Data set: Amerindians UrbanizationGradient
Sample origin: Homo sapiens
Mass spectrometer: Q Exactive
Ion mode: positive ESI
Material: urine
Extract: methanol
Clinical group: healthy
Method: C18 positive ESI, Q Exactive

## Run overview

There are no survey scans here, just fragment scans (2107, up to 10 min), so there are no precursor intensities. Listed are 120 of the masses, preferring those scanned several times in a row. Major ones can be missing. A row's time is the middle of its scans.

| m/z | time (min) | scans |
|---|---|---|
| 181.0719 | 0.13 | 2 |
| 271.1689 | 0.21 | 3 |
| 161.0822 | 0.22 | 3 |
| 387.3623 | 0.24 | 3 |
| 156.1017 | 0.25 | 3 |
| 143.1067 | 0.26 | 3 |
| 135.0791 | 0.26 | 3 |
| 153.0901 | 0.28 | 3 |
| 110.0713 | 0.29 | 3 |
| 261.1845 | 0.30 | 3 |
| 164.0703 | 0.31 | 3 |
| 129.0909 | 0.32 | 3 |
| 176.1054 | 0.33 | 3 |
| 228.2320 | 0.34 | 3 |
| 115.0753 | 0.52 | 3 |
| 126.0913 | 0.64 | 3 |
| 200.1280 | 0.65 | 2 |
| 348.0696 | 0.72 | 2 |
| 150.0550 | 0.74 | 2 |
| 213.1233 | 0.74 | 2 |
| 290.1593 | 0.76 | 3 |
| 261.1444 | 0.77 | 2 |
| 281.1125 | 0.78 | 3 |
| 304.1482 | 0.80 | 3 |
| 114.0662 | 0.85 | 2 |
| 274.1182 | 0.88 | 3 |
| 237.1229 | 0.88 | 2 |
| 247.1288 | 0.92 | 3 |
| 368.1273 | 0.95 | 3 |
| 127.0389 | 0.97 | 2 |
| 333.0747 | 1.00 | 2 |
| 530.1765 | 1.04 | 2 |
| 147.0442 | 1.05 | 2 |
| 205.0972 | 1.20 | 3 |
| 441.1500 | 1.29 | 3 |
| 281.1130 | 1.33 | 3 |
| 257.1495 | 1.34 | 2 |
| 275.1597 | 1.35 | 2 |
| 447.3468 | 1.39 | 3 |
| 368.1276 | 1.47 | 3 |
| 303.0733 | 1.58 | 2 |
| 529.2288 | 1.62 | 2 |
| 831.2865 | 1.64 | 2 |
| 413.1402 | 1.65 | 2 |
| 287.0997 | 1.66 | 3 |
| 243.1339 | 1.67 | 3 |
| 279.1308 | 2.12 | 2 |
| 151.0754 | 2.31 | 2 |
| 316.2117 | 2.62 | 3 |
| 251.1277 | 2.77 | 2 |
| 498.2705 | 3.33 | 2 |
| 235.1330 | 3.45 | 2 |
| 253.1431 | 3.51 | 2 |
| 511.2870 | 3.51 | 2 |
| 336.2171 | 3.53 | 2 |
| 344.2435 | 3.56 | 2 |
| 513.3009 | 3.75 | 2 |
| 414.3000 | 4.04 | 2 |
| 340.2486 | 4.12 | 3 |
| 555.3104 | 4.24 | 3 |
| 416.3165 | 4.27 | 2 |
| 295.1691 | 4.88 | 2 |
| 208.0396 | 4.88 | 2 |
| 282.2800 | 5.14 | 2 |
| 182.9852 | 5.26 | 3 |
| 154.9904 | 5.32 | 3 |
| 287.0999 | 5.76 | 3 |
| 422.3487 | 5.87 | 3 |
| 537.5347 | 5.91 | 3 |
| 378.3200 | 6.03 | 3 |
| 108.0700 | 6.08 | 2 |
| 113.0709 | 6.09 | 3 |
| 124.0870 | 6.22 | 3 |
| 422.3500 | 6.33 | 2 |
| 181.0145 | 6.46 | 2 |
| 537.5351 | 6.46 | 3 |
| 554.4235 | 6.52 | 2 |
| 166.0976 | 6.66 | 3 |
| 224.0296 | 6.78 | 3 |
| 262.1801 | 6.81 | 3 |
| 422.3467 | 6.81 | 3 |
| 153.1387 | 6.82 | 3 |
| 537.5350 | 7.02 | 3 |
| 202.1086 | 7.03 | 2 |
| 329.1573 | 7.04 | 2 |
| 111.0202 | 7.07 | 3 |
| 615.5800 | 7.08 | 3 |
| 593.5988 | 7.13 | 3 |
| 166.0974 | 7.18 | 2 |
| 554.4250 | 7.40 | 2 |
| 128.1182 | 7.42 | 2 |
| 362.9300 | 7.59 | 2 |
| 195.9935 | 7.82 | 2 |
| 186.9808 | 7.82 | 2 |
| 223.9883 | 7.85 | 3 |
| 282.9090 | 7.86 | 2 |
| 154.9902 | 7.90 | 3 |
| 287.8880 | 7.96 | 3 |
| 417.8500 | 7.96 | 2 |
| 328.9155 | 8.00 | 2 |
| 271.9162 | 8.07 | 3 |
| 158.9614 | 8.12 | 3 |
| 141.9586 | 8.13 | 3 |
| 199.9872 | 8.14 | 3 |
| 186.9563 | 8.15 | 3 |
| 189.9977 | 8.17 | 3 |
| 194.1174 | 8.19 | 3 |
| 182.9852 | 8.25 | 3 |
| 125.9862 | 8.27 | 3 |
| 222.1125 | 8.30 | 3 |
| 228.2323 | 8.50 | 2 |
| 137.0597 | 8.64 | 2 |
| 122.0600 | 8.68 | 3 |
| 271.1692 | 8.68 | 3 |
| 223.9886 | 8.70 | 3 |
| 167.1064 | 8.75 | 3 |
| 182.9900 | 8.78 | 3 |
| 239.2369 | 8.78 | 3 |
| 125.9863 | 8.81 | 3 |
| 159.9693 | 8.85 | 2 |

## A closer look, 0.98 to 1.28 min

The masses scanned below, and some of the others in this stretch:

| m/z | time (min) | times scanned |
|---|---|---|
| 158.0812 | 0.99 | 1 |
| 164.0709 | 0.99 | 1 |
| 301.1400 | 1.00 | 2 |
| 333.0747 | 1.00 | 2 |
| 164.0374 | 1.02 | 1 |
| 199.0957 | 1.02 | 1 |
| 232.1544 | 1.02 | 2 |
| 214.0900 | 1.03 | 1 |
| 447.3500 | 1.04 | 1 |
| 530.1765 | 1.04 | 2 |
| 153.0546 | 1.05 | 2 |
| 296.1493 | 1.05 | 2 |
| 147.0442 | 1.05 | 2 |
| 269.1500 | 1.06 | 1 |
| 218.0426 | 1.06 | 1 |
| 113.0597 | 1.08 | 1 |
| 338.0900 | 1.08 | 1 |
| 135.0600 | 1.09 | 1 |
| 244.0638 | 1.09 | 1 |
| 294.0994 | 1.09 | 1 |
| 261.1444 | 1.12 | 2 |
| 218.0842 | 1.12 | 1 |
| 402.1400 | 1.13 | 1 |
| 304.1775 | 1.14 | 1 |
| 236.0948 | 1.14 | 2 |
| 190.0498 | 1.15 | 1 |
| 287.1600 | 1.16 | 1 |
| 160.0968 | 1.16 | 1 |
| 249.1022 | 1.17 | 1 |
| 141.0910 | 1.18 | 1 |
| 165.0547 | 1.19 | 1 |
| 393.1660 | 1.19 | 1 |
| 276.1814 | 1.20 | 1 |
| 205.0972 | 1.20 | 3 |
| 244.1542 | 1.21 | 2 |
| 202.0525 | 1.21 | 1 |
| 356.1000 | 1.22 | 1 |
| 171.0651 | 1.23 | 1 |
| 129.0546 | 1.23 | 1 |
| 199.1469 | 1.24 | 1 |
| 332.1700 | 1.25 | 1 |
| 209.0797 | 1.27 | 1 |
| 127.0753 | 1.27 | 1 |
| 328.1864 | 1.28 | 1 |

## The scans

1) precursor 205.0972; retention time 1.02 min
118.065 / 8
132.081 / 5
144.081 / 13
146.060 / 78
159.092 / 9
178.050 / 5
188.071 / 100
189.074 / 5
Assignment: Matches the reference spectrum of Tryptophan. Formula C11H12N2O2, ion [M+H]+, structure NC(Cc1c[nH]c2ccccc12)C(=O)O. Ambiguous: O=C(O)CNCc1c[nH]c2ccccc12 fits too.
Peaks:
  118.065 = C8H8N+ (C3H5NO2 lost)
  132.081 = C9H10N+ (C2H3NO2 lost)
  144.081 = C10H10N+ (CH3NO2 lost)
  146.060 = C9H8NO+ (C2H5NO lost)
  159.092 = C10H11N2+ (CH2O2 lost)
  188.071 = C11H10NO2+ (NH3 lost)

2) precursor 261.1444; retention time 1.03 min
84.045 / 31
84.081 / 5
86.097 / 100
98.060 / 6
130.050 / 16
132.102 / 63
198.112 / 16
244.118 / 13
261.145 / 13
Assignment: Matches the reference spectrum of gamma-Glutamylleucine. Formula C11H20N2O5, ion [M+H]+, structure CC(C)CC(N=C(O)CCC(N)C(=O)O)C(=O)O. Isomers are not excluded.
Peaks:
  84.045 = C4H6NO+ (C7H15NO4 lost)
  86.097 = C5H12N+ (C6H9NO5 lost)
  130.050 = C5H8NO3+ (C6H13NO2 lost)
  132.102 = C6H14NO2+ (C5H7NO3 lost)
  198.112 = C10H16NO3+ (CH5NO2 lost)
  244.118 = C11H18NO5+ (NH3 lost)
  261.145 = C11H21N2O5+ precursor

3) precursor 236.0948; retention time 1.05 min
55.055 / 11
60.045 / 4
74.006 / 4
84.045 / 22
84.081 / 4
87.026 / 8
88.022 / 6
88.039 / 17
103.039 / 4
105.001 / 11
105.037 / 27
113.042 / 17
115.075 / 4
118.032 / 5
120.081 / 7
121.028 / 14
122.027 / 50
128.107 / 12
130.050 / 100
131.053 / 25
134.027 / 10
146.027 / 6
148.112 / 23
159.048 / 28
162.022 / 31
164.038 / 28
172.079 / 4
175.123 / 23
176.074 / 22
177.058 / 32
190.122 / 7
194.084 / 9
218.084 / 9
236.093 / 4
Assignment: Likely formula C9H17NO4S ([M+H]+, ion C9H18NO4S+). Confidence 0.95.
Possible structures for C9H17NO4S [M+H]+ (probability):
  2-acetamido-3-(4-hydroxybutan-2-ylsulfanyl)propanoic acid, CC(=O)NC(CSC(C)CCO)C(=O)O: 12%
  CC(=O)NC(CSCC(C)CO)C(=O)O: 5%
  something else: 83%
Peaks:
  55.055 = C4H7+ (C5H11NO4S lost)
  60.045 = C2H6NO+ (C7H12O3S lost)
  74.006 = C2H4NS+ (C7H14O4 lost)
  84.045 = C4H6NO+ (C5H12O3S lost)
  84.081 = C5H10N+ (C4H8O4S lost)
  87.026 = C4H7S+ (C5H11NO4 lost)
  88.022 = C3H6NS+ (C6H12O4 lost)
  88.039 = C3H6NO2+ (C6H12O2S lost)
  103.039 = C4H7O3+ (C5H11NOS lost)
  105.001 = C3H5O2S+ (C6H13NO2 lost)
  105.037 = C4H9OS+ (C5H9NO3 lost)
  113.042 = C6H9S+ (C3H9NO4 lost)
  115.075 = C6H11O2+ (C3H7NO2S lost)
  118.032 = C4H8NOS+ (C5H10O3 lost)
  120.081 = C8H10N+
  121.028 = C7H5O2+
  122.027 = C3H8NO2S+ (C6H10O2 lost)
  128.107 = C7H14NO+ (C2H4O3S lost)
  130.050 = C5H8NO3+ (C4H10OS lost)
  134.027 = C4H8NO2S+ (C5H10O2 lost)
  146.027 = C5H8NO2S+ (C4H10O2 lost)
  159.048 = C7H11O2S+ (C2H7NO2 lost)
  162.022 = C5H8NO3S+ (C4H10O lost)
  164.038 = C5H10NO3S+ (C4H8O lost)
  172.079 = C8H14NOS+ (CH2O2 + H2O lost)
  176.074 = C7H14NO2S+ (C2H4O2 lost)
  177.058 = C7H13O3S+ (C2H5NO lost)
  194.084 = C7H16NO3S+ (C2H2O lost)
  218.084 = C9H16NO3S+ (H2O lost)
  236.093 = C9H18NO4S+ precursor

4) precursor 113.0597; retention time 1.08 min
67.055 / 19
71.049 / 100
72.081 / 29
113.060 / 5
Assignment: Likely formula C6H8O2 ([M+H]+, ion C6H9O2+). Confidence 0.76.
Peaks:
  67.055 = C5H7+ (CH2O2 lost)
  71.049 = C4H7O+ (C2H2O lost)
  113.060 = C6H9O2+ precursor

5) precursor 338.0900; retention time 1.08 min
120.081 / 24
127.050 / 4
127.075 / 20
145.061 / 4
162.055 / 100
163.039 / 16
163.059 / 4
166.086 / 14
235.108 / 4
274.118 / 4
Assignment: Tentative composition C15H16NO8+. Confidence 0.73.
Peaks:
  120.081 = C8H10N+
  127.075 = C7H11O2+
  162.055 = C9H8NO2+ (C6H8O6 lost)
  163.039 = C9H7O3+ (C6H9NO5 lost)
  166.086 = C9H12NO2+ (C6H4O6 lost)

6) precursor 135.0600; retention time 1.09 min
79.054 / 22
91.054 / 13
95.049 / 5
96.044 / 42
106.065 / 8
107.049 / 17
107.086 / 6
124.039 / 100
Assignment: Formula: undetermined. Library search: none.

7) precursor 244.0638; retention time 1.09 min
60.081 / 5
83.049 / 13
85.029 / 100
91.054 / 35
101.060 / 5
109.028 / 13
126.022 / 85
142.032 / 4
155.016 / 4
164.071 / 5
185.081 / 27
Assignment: Likely formula C10H13NO4S ([M+H]+, ion C10H14NO4S+). Confidence 0.93.
Possible structures for C10H13NO4S [M+H]+ (probability):
  phenylacetyltaurine, O=C(Cc1ccccc1)NCCS(=O)(=O)O: 45%
  something else: 55%
Peaks:
  60.081 = C3H10N+ (C7H4O4S lost)
  83.049 = C5H7O+ (C5H7NO3S lost)
  85.029 = C4H5O2+ (C6H9NO2S lost)
  91.054 = C7H7+ (C3H7NO4S lost)
  101.060 = C5H9O2+ (C5H5NO2S lost)
  109.028 = C6H5O2+ (C4H9NO2S lost)
  126.022 = C2H8NO3S+ (C8H6O lost)
  142.032 = C6H8NOS+ (C4H6O3 lost)
  155.016 = C7H7O2S+ (C3H7NO2 lost)
  164.071 = C9H10NO2+ (CH4O2S lost)
  185.081 = C9H13O4+ (CHNS lost)

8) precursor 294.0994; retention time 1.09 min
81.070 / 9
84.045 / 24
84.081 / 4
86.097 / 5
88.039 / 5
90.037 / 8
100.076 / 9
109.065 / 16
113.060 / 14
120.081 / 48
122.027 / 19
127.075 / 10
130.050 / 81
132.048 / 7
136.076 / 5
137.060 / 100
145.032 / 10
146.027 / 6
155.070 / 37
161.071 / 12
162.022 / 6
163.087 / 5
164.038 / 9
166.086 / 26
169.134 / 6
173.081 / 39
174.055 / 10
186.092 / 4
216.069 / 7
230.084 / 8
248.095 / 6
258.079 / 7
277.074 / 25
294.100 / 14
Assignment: Likely formula C11H19NO6S ([M+H]+, ion C11H20NO6S+). Confidence 0.97. Class: Carboxylic acids and derivatives.
Peaks:
  81.070 = C6H9+
  84.045 = C4H6NO+
  84.081 = C5H10N+
  86.097 = C5H12N+
  88.039 = C3H6NO2+
  90.037 = C3H8NS+
  100.076 = C5H10NO+ (C6H10O5S lost)
  109.065 = C7H9O+ (C4H11NO5S lost)
  113.060 = C6H9O2+ (C5H11NO4S lost)
  120.081 = C8H10N+
  122.027 = C3H8NO2S+ (C8H12O4 lost)
  127.075 = C7H11O2+ (C4H9NO4S lost)
  130.050 = C5H8NO3+ (C6H12O3S lost)
  132.048 = C5H10NOS+ (C6H10O5 lost)
  136.076 = C8H10NO+
  137.060 = C8H9O2+
  145.032 = C6H9O2S+ (C5H11NO4 lost)
  146.027 = C5H8NO2S+ (C6H12O4 lost)
  155.070 = C8H11O3+ (C3H9NO3S lost)
  162.022 = C5H8NO3S+ (C6H12O3 lost)
  164.038 = C5H10NO3S+ (C6H10O3 lost)
  166.086 = C9H12NO2+
  173.081 = C8H13O4+ (C3H7NO2S lost)
  174.055 = C10H8NO2+
  216.069 = C9H14NO3S+ (C2H6O3 lost)
  230.084 = C10H16NO3S+ (CH2O2 + H2O lost)
  248.095 = C10H18NO4S+ (CH2O2 lost)
  258.079 = C11H16NO4S+ (2 H2O lost)
  277.074 = C11H17O6S+ (NH3 lost)
  294.100 = C11H20NO6S+ precursor

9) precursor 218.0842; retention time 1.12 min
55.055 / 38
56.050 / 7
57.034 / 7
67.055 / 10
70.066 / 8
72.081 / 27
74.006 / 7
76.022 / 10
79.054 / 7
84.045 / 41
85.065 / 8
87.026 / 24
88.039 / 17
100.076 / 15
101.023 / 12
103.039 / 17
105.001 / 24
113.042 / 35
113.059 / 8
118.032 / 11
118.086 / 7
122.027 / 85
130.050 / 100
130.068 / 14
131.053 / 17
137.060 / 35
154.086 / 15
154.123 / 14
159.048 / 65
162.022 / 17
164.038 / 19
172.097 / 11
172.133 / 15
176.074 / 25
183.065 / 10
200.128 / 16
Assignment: Elutes with scan 3, and the two masses fit one molecule, C9H17NO4S, as [M+H]+ there and [M+H-H2O]+ here. The ion is then C9H16NO3S+.
Peaks:
  55.055 = C4H7+ (C5H9NO3S lost)
  56.050 = C3H6N+ (C6H10O3S lost)
  57.034 = C3H5O+ (C6H11NO2S lost)
  67.055 = C5H7+ (C4H9NO3S lost)
  70.066 = C4H8N+ (C5H8O3S lost)
  72.081 = C4H10N+ (C5H6O3S lost)
  74.006 = C2H4NS+ (C7H12O3 lost)
  76.022 = C2H6NS+ (C7H10O3 lost)
  79.054 = C6H7+ (C3H9NO3S lost)
  84.045 = C4H6NO+ (C5H10O2S lost)
  85.065 = C5H9O+ (C4H7NO2S lost)
  87.026 = C4H7S+ (C5H9NO3 lost)
  88.039 = C3H6NO2+ (C6H10OS lost)
  100.076 = C5H10NO+ (C4H6O2S lost)
  101.023 = C4H5O3+ (C5H11NS lost)
  103.039 = C4H7O3+ (C5H9NS lost)
  105.001 = C3H5O2S+ (C6H11NO lost)
  113.042 = C6H9S+ (C3H7NO3 lost)
  113.059 = C6H9O2+ (C3H7NOS lost)
  118.032 = C4H8NOS+ (C5H8O2 lost)
  118.086 = C5H12NO2+ (C4H4OS lost)
  122.027 = C3H8NO2S+ (C6H8O lost)
  130.050 = C5H8NO3+ (C4H8S lost)
  130.068 = C6H12NS+ (C3H4O3 lost)
  137.060 = C8H9O2+
  154.086 = C8H12NO2+ (CH4OS lost)
  154.123 = C9H16NO+ (O2S lost)
  159.048 = C7H11O2S+ (C2H5NO lost)
  162.022 = C5H8NO3S+ (C4H8 lost)
  164.038 = C5H10NO3S+ (C4H6 lost)
  172.097 = C8H14NO3+ (CH2S lost)
  176.074 = C7H14NO2S+ (C2H2O lost)

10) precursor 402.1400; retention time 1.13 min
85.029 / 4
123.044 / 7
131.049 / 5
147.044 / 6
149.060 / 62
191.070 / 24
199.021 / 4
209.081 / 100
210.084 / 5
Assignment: Likely formula C17H20O10 ([M+NH4]+, ion C17H24NO10+). Confidence 0.98.
Possible structures for C17H20O10 [M+NH4]+ (probability):
  O=C1CCC(Cc2ccc(O)c(OC3OC(C(=O)O)C(O)C(O)C3O)c2)O1: 18%
  O=C1CCC(Cc2ccc(OC3OC(C(=O)O)C(O)C(O)C3O)c(O)c2)O1: 10%
  something else: 72%
Peaks:
  85.029 = C4H5O2+
  123.044 = C7H7O2+
  131.049 = C9H7O+
  147.044 = C9H7O2+
  149.060 = C9H9O2+
  191.070 = C11H11O3+
  209.081 = C11H13O4+ (C6H11NO6 lost)

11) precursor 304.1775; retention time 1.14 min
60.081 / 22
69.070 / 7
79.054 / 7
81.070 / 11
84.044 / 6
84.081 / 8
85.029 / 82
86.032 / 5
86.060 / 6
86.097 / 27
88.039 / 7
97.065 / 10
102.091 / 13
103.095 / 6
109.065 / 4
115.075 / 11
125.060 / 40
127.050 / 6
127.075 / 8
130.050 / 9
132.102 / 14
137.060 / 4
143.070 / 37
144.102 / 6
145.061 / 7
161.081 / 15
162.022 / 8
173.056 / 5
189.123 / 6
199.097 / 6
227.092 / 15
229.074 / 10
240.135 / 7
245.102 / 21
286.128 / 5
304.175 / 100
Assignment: A weak lead: CAR 7:1;O2, C14H25NO6, [M+H]+. Confidence 0.66.
Peaks:
  60.081 = C3H10N+
  69.070 = C5H9+
  79.054 = C6H7+
  81.070 = C6H9+
  84.044 = C4H6NO+
  84.081 = C5H10N+
  85.029 = C4H5O2+
  86.060 = C4H8NO+
  86.097 = C5H12N+
  88.039 = C3H6NO2+
  97.065 = C6H9O+
  102.091 = C5H12NO+
  109.065 = C7H9O+ (C7H17NO5 lost)
  115.075 = C6H11O2+ (C8H15NO4 lost)
  125.060 = C7H9O2+ (C7H17NO4 lost)
  127.075 = C7H11O2+ (C7H15NO4 lost)
  130.050 = C5H8NO3+ (C9H18O3 lost)
  132.102 = C6H14NO2+ (C8H12O4 lost)
  137.060 = C8H9O2+
  143.070 = C7H11O3+ (C7H15NO3 lost)
  144.102 = C7H14NO2+ (C7H12O4 lost)
  161.081 = C7H13O4+ (C7H13NO2 lost)
  199.097 = C10H15O4+ (C4H11NO2 lost)
  227.092 = C11H15O5+
  245.102 = C11H17O6+ (C3H9N lost)
  304.175 = C14H26NO6+ precursor

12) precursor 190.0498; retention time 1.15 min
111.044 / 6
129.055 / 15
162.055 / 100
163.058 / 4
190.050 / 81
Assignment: [M+H]+ of C10H7NO3, probably Kynurenic acid, O=C(O)c1cc(=O)c2ccccc2[nH]1. Confidence 0.76.
Possible structures for C10H7NO3 [M+H]+ (probability):
  Kynurenic acid, O=C(O)c1cc(=O)c2ccccc2[nH]1: 76%
  something else: 24%
Peaks:
  162.055 = C9H8NO2+ (CO lost)
  190.050 = C10H8NO3+ precursor

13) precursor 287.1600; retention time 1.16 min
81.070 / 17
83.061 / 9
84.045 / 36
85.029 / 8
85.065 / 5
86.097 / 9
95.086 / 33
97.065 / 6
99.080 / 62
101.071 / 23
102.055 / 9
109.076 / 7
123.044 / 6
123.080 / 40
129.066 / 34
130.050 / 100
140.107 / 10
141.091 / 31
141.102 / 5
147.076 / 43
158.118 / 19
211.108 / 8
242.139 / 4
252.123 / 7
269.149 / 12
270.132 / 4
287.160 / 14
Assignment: Likely formula C13H22N2O5 ([M+H]+, ion C13H23N2O5+). Confidence 0.82. Class: Carboxylic acids and derivatives.
Peaks:
  81.070 = C6H9+
  83.061 = C4H7N2+
  84.045 = C4H6NO+
  85.029 = C4H5O2+
  85.065 = C5H9O+
  86.097 = C5H12N+
  95.086 = C7H11+ (C6H12N2O5 lost)
  97.065 = C6H9O+ (C7H14N2O4 lost)
  99.080 = C6H11O+ (C7H12N2O4 lost)
  101.071 = C4H9N2O+ (C9H14O4 lost)
  102.055 = C4H8NO2+ (C9H15NO3 lost)
  109.076 = C6H9N2+ (C7H14O5 lost)
  123.044 = C7H7O2+ (C6H16N2O3 lost)
  123.080 = C8H11O+ (C5H12N2O4 lost)
  129.066 = C5H9N2O2+ (C8H14O3 lost)
  130.050 = C5H8NO3+ (C8H15NO2 lost)
  140.107 = C8H14NO+ (C5H9NO4 lost)
  141.091 = C8H13O2+ (C5H10N2O3 lost)
  141.102 = C7H13N2O+ (C6H10O4 lost)
  147.076 = C5H11N2O3+ (C8H12O2 lost)
  158.118 = C8H16NO2+ (C5H7NO3 lost)
  211.108 = C10H15N2O3+ (C3H8O2 lost)
  242.139 = C12H20NO4+ (CH3NO lost)
  252.123 = C13H18NO4+ (H2O + NH3 lost)
  269.149 = C13H21N2O4+ (H2O lost)
  270.132 = C13H20NO5+ (NH3 lost)
  287.160 = C13H23N2O5+ precursor

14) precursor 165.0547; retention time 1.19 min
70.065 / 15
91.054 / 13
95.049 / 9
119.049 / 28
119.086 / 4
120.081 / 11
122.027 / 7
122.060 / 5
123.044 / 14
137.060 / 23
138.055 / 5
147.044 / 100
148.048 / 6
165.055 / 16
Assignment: Losses from the precursor: H2O to 147.044, CO to 137.060, C2H2O to 123.044, CH2O2 to 119.049. Small ions: 91.054 C7H7+. Formula: undetermined. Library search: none.

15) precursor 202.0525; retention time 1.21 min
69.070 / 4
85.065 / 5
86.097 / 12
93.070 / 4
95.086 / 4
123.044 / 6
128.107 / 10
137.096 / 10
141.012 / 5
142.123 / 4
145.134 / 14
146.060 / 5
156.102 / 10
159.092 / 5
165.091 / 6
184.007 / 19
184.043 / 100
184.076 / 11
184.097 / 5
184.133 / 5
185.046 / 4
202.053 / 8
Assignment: Tentative composition C8H12NO3S+. A better scan would help confirm this. Confidence 0.66.
Peaks:
  69.070 = C5H9+ (C3H3NO3S lost)
  85.065 = C5H9O+ (C3H3NO2S lost)
  86.097 = C5H12N+ (C3O3S lost)
  93.070 = C7H9+ (CH3NO3S lost)
  95.086 = C7H11+ (CHNO3S lost)
  123.044 = C7H7O2+ (CH5NOS lost)
  184.043 = C8H10NO2S+ (H2O lost)
  202.053 = C8H12NO3S+ precursor

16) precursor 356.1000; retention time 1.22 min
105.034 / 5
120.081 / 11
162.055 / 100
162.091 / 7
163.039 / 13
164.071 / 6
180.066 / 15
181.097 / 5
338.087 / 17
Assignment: Likely formula C15H17NO9 ([M+H]+, ion C15H18NO9+). Confidence 0.84.
Peaks:
  105.034 = C7H5O+
  120.081 = C8H10N+
  162.055 = C9H8NO2+ (C6H10O7 lost)
  162.091 = C10H12NO+ (C5H6O8 lost)
  163.039 = C9H7O3+ (C6H11NO6 lost)
  164.071 = C9H10NO2+ (C6H8O7 lost)
  180.066 = C9H10NO3+ (C6H8O6 lost)
  338.087 = C15H16NO8+ (H2O lost)

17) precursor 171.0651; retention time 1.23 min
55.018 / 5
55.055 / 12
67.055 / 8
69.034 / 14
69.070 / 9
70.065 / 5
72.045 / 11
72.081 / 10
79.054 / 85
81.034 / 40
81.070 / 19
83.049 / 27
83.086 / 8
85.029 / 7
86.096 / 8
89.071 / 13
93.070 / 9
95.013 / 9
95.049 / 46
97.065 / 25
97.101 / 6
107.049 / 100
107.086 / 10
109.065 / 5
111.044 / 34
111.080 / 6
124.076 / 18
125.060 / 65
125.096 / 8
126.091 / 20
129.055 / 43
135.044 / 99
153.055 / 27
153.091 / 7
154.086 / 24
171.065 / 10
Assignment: Tentatively 3,4-dihydroxyphenylglycol, OCC(O)c1ccc(O)c(O)c1 (C8H10O4, [M+H]+). Confidence 0.62.
Possible structures for C8H10O4 [M+H]+ (probability):
  3,4-dihydroxyphenylglycol, OCC(O)c1ccc(O)c(O)c1: 62%
  1,6-Dihydroxy-4-methylcyclohexa-2,4-diene-1-carboxylic acid, CC1=CC(O)C(O)(C(=O)O)C=C1: 8%
  1,6-dihydroxy-2-methylcyclohexa-2,4-dienecarboxylic acid, CC1=CC=CC(O)C1(O)C(=O)O: 4%
  something else: 26%
Peaks:
  55.018 = C3H3O+ (C5H8O3 lost)
  55.055 = C4H7+ (C4H4O4 lost)
  67.055 = C5H7+ (C3H4O4 lost)
  69.034 = C4H5O+ (C4H6O3 lost)
  69.070 = C5H9+ (C3H2O4 lost)
  79.054 = C6H7+ (C2H4O4 lost)
  81.034 = C5H5O+ (C3H6O3 lost)
  81.070 = C6H9+ (C2H2O4 lost)
  83.049 = C5H7O+ (C3H4O3 lost)
  83.086 = C6H11+ (C2O4 lost)
  85.029 = C4H5O2+ (C4H6O2 lost)
  93.070 = C7H9+ (CH2O4 lost)
  95.013 = C5H3O2+ (C3H8O2 lost)
  95.049 = C6H7O+ (C2H4O3 lost)
  97.065 = C6H9O+ (C2H2O3 lost)
  107.049 = C7H7O+ (CH2O2 + H2O lost)
  109.065 = C7H9O+ (CH2O3 lost)
  111.044 = C6H7O2+ (C2H4O2 lost)
  125.060 = C7H9O2+ (CH2O2 lost)
  129.055 = C6H9O3+ (C2H2O lost)
  135.044 = C8H7O2+ (2 H2O lost)
  153.055 = C8H9O3+ (H2O lost)
  171.065 = C8H11O4+ precursor

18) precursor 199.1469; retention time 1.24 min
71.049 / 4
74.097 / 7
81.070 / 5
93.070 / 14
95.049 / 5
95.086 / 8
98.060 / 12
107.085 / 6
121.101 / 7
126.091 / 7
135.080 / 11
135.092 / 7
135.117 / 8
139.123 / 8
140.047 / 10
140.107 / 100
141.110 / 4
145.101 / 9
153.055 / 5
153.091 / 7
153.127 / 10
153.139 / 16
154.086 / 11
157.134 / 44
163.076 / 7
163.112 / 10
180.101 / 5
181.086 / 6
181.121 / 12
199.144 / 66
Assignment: Likely formula C10H18N2O2 ([M+H]+, ion C10H19N2O2+). Confidence 0.83.
Peaks:
  71.049 = C4H7O+ (C6H12N2O lost)
  74.097 = C4H12N+ (C6H7NO2 lost)
  81.070 = C6H9+ (C4H10N2O2 lost)
  93.070 = C7H9+ (C3H10N2O2 lost)
  95.049 = C6H7O+ (C4H12N2O lost)
  95.086 = C7H11+ (C3H8N2O2 lost)
  98.060 = C5H8NO+ (C5H11NO lost)
  107.085 = C8H11+ (C2H8N2O2 lost)
  121.101 = C9H13+ (CH6N2O2 lost)
  126.091 = C7H12NO+ (C3H7NO lost)
  135.080 = C9H11O+
  135.092 = C8H11N2+
  139.123 = C8H15N2+ (C2H4O2 lost)
  140.107 = C8H14NO+ (C2H5NO lost)
  153.091 = C9H13O2+ (CH6N2 lost)
  153.139 = C9H17N2+ (CH2O2 lost)
  154.086 = C8H12NO2+ (C2H7N lost)
  157.134 = C8H17N2O+ (C2H2O lost)
  199.144 = C10H19N2O2+ precursor

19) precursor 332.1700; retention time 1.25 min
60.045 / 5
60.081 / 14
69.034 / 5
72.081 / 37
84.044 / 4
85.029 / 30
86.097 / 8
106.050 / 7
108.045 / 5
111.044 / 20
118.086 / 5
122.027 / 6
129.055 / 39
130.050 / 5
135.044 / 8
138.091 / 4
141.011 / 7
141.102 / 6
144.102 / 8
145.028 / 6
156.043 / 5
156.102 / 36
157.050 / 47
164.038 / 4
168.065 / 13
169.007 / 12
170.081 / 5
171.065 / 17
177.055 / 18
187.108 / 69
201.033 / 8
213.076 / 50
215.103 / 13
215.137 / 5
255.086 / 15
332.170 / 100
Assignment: Ion formula C15H26NO7+; adduct and structure open. Confidence 0.94.
Peaks:
  60.045 = C2H6NO+
  60.081 = C3H10N+
  69.034 = C4H5O+
  72.081 = C4H10N+
  84.044 = C4H6NO+
  85.029 = C4H5O2+
  86.097 = C5H12N+
  106.050 = C3H8NO3+
  108.045 = C6H6NO+
  111.044 = C6H7O2+
  118.086 = C5H12NO2+
  129.055 = C6H9O3+
  130.050 = C5H8NO3+
  135.044 = C8H7O2+
  138.091 = C8H12NO+ (C7H14O6 lost)
  144.102 = C7H14NO2+ (C8H12O5 lost)
  145.028 = C9H5O2+
  156.102 = C8H14NO2+ (C7H12O5 lost)
  157.050 = C7H9O4+ (C8H17NO3 lost)
  168.065 = C8H10NO3+ (C7H16O4 lost)
  170.081 = C8H12NO3+ (C7H14O4 lost)
  171.065 = C8H11O4+ (C7H15NO3 lost)
  177.055 = C10H9O3+
  213.076 = C10H13O5+ (C5H13NO2 lost)
  255.086 = C12H15O6+
  332.170 = C15H26NO7+ precursor

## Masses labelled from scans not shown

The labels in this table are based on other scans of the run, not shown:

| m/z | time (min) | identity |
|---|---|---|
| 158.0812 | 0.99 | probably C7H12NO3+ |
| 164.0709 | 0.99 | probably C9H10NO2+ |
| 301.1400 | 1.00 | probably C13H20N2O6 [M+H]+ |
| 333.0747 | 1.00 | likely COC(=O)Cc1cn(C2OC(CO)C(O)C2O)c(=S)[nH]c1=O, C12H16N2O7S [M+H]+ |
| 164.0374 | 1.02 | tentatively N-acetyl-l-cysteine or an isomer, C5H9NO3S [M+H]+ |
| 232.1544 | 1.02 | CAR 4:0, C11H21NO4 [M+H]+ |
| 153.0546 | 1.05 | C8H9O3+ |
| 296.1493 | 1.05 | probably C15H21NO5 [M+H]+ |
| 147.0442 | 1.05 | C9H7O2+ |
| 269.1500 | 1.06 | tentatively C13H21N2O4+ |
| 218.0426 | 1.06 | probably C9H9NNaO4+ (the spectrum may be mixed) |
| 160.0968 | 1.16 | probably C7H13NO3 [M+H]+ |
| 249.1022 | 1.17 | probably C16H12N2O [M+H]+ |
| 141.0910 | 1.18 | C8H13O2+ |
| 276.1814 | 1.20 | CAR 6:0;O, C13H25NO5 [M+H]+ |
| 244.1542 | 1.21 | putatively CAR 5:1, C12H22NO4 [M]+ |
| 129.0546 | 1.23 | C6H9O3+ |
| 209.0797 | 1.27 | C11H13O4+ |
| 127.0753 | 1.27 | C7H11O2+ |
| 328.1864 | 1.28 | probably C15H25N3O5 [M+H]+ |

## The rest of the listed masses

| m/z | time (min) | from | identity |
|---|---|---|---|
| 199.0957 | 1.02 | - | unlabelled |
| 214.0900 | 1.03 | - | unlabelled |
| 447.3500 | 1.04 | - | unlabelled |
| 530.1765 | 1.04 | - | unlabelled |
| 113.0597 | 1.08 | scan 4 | probably C6H8O2 [M+H]+ |
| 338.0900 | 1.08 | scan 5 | tentatively C15H16NO8+ |
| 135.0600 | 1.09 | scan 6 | unlabelled |
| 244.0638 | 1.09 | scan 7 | probably C10H13NO4S [M+H]+ |
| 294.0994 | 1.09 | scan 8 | probably C11H19NO6S [M+H]+ |
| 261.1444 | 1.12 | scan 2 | putatively gamma-Glutamylleucine or an isomer, C11H20N2O5 [M+H]+ |
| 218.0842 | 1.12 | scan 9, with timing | probably [M+H-H2O]+ of the molecule that gives 236.0948 (C9H17NO4S) |
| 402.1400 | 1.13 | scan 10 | probably C17H20O10 [M+NH4]+ |
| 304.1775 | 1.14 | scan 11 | tentatively CAR 7:1;O2, C14H25NO6 [M+H]+ |
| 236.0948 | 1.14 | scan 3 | probably C9H17NO4S [M+H]+ |
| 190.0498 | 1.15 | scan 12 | likely Kynurenic acid, C10H7NO3 [M+H]+ |
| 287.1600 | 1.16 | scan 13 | probably C13H22N2O5 [M+H]+ |
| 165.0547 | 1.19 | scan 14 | unlabelled |
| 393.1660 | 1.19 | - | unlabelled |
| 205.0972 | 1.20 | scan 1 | putatively Tryptophan or an isomer, C11H12N2O2 [M+H]+ |
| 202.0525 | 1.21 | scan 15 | tentatively C8H12NO3S+ |
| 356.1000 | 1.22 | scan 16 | probably C15H17NO9 [M+H]+ |
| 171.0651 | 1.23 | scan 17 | tentatively 3,4-dihydroxyphenylglycol, C8H10O4 [M+H]+ |
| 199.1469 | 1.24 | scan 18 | probably C10H18N2O2 [M+H]+ |
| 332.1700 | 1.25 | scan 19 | C15H26NO7+ |

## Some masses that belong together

- At 1.14 min, 2 masses probably come from one molecule, C9H17NO4S: 236.0948 [M+H]+ and 218.0842 [M+H-H2O]+.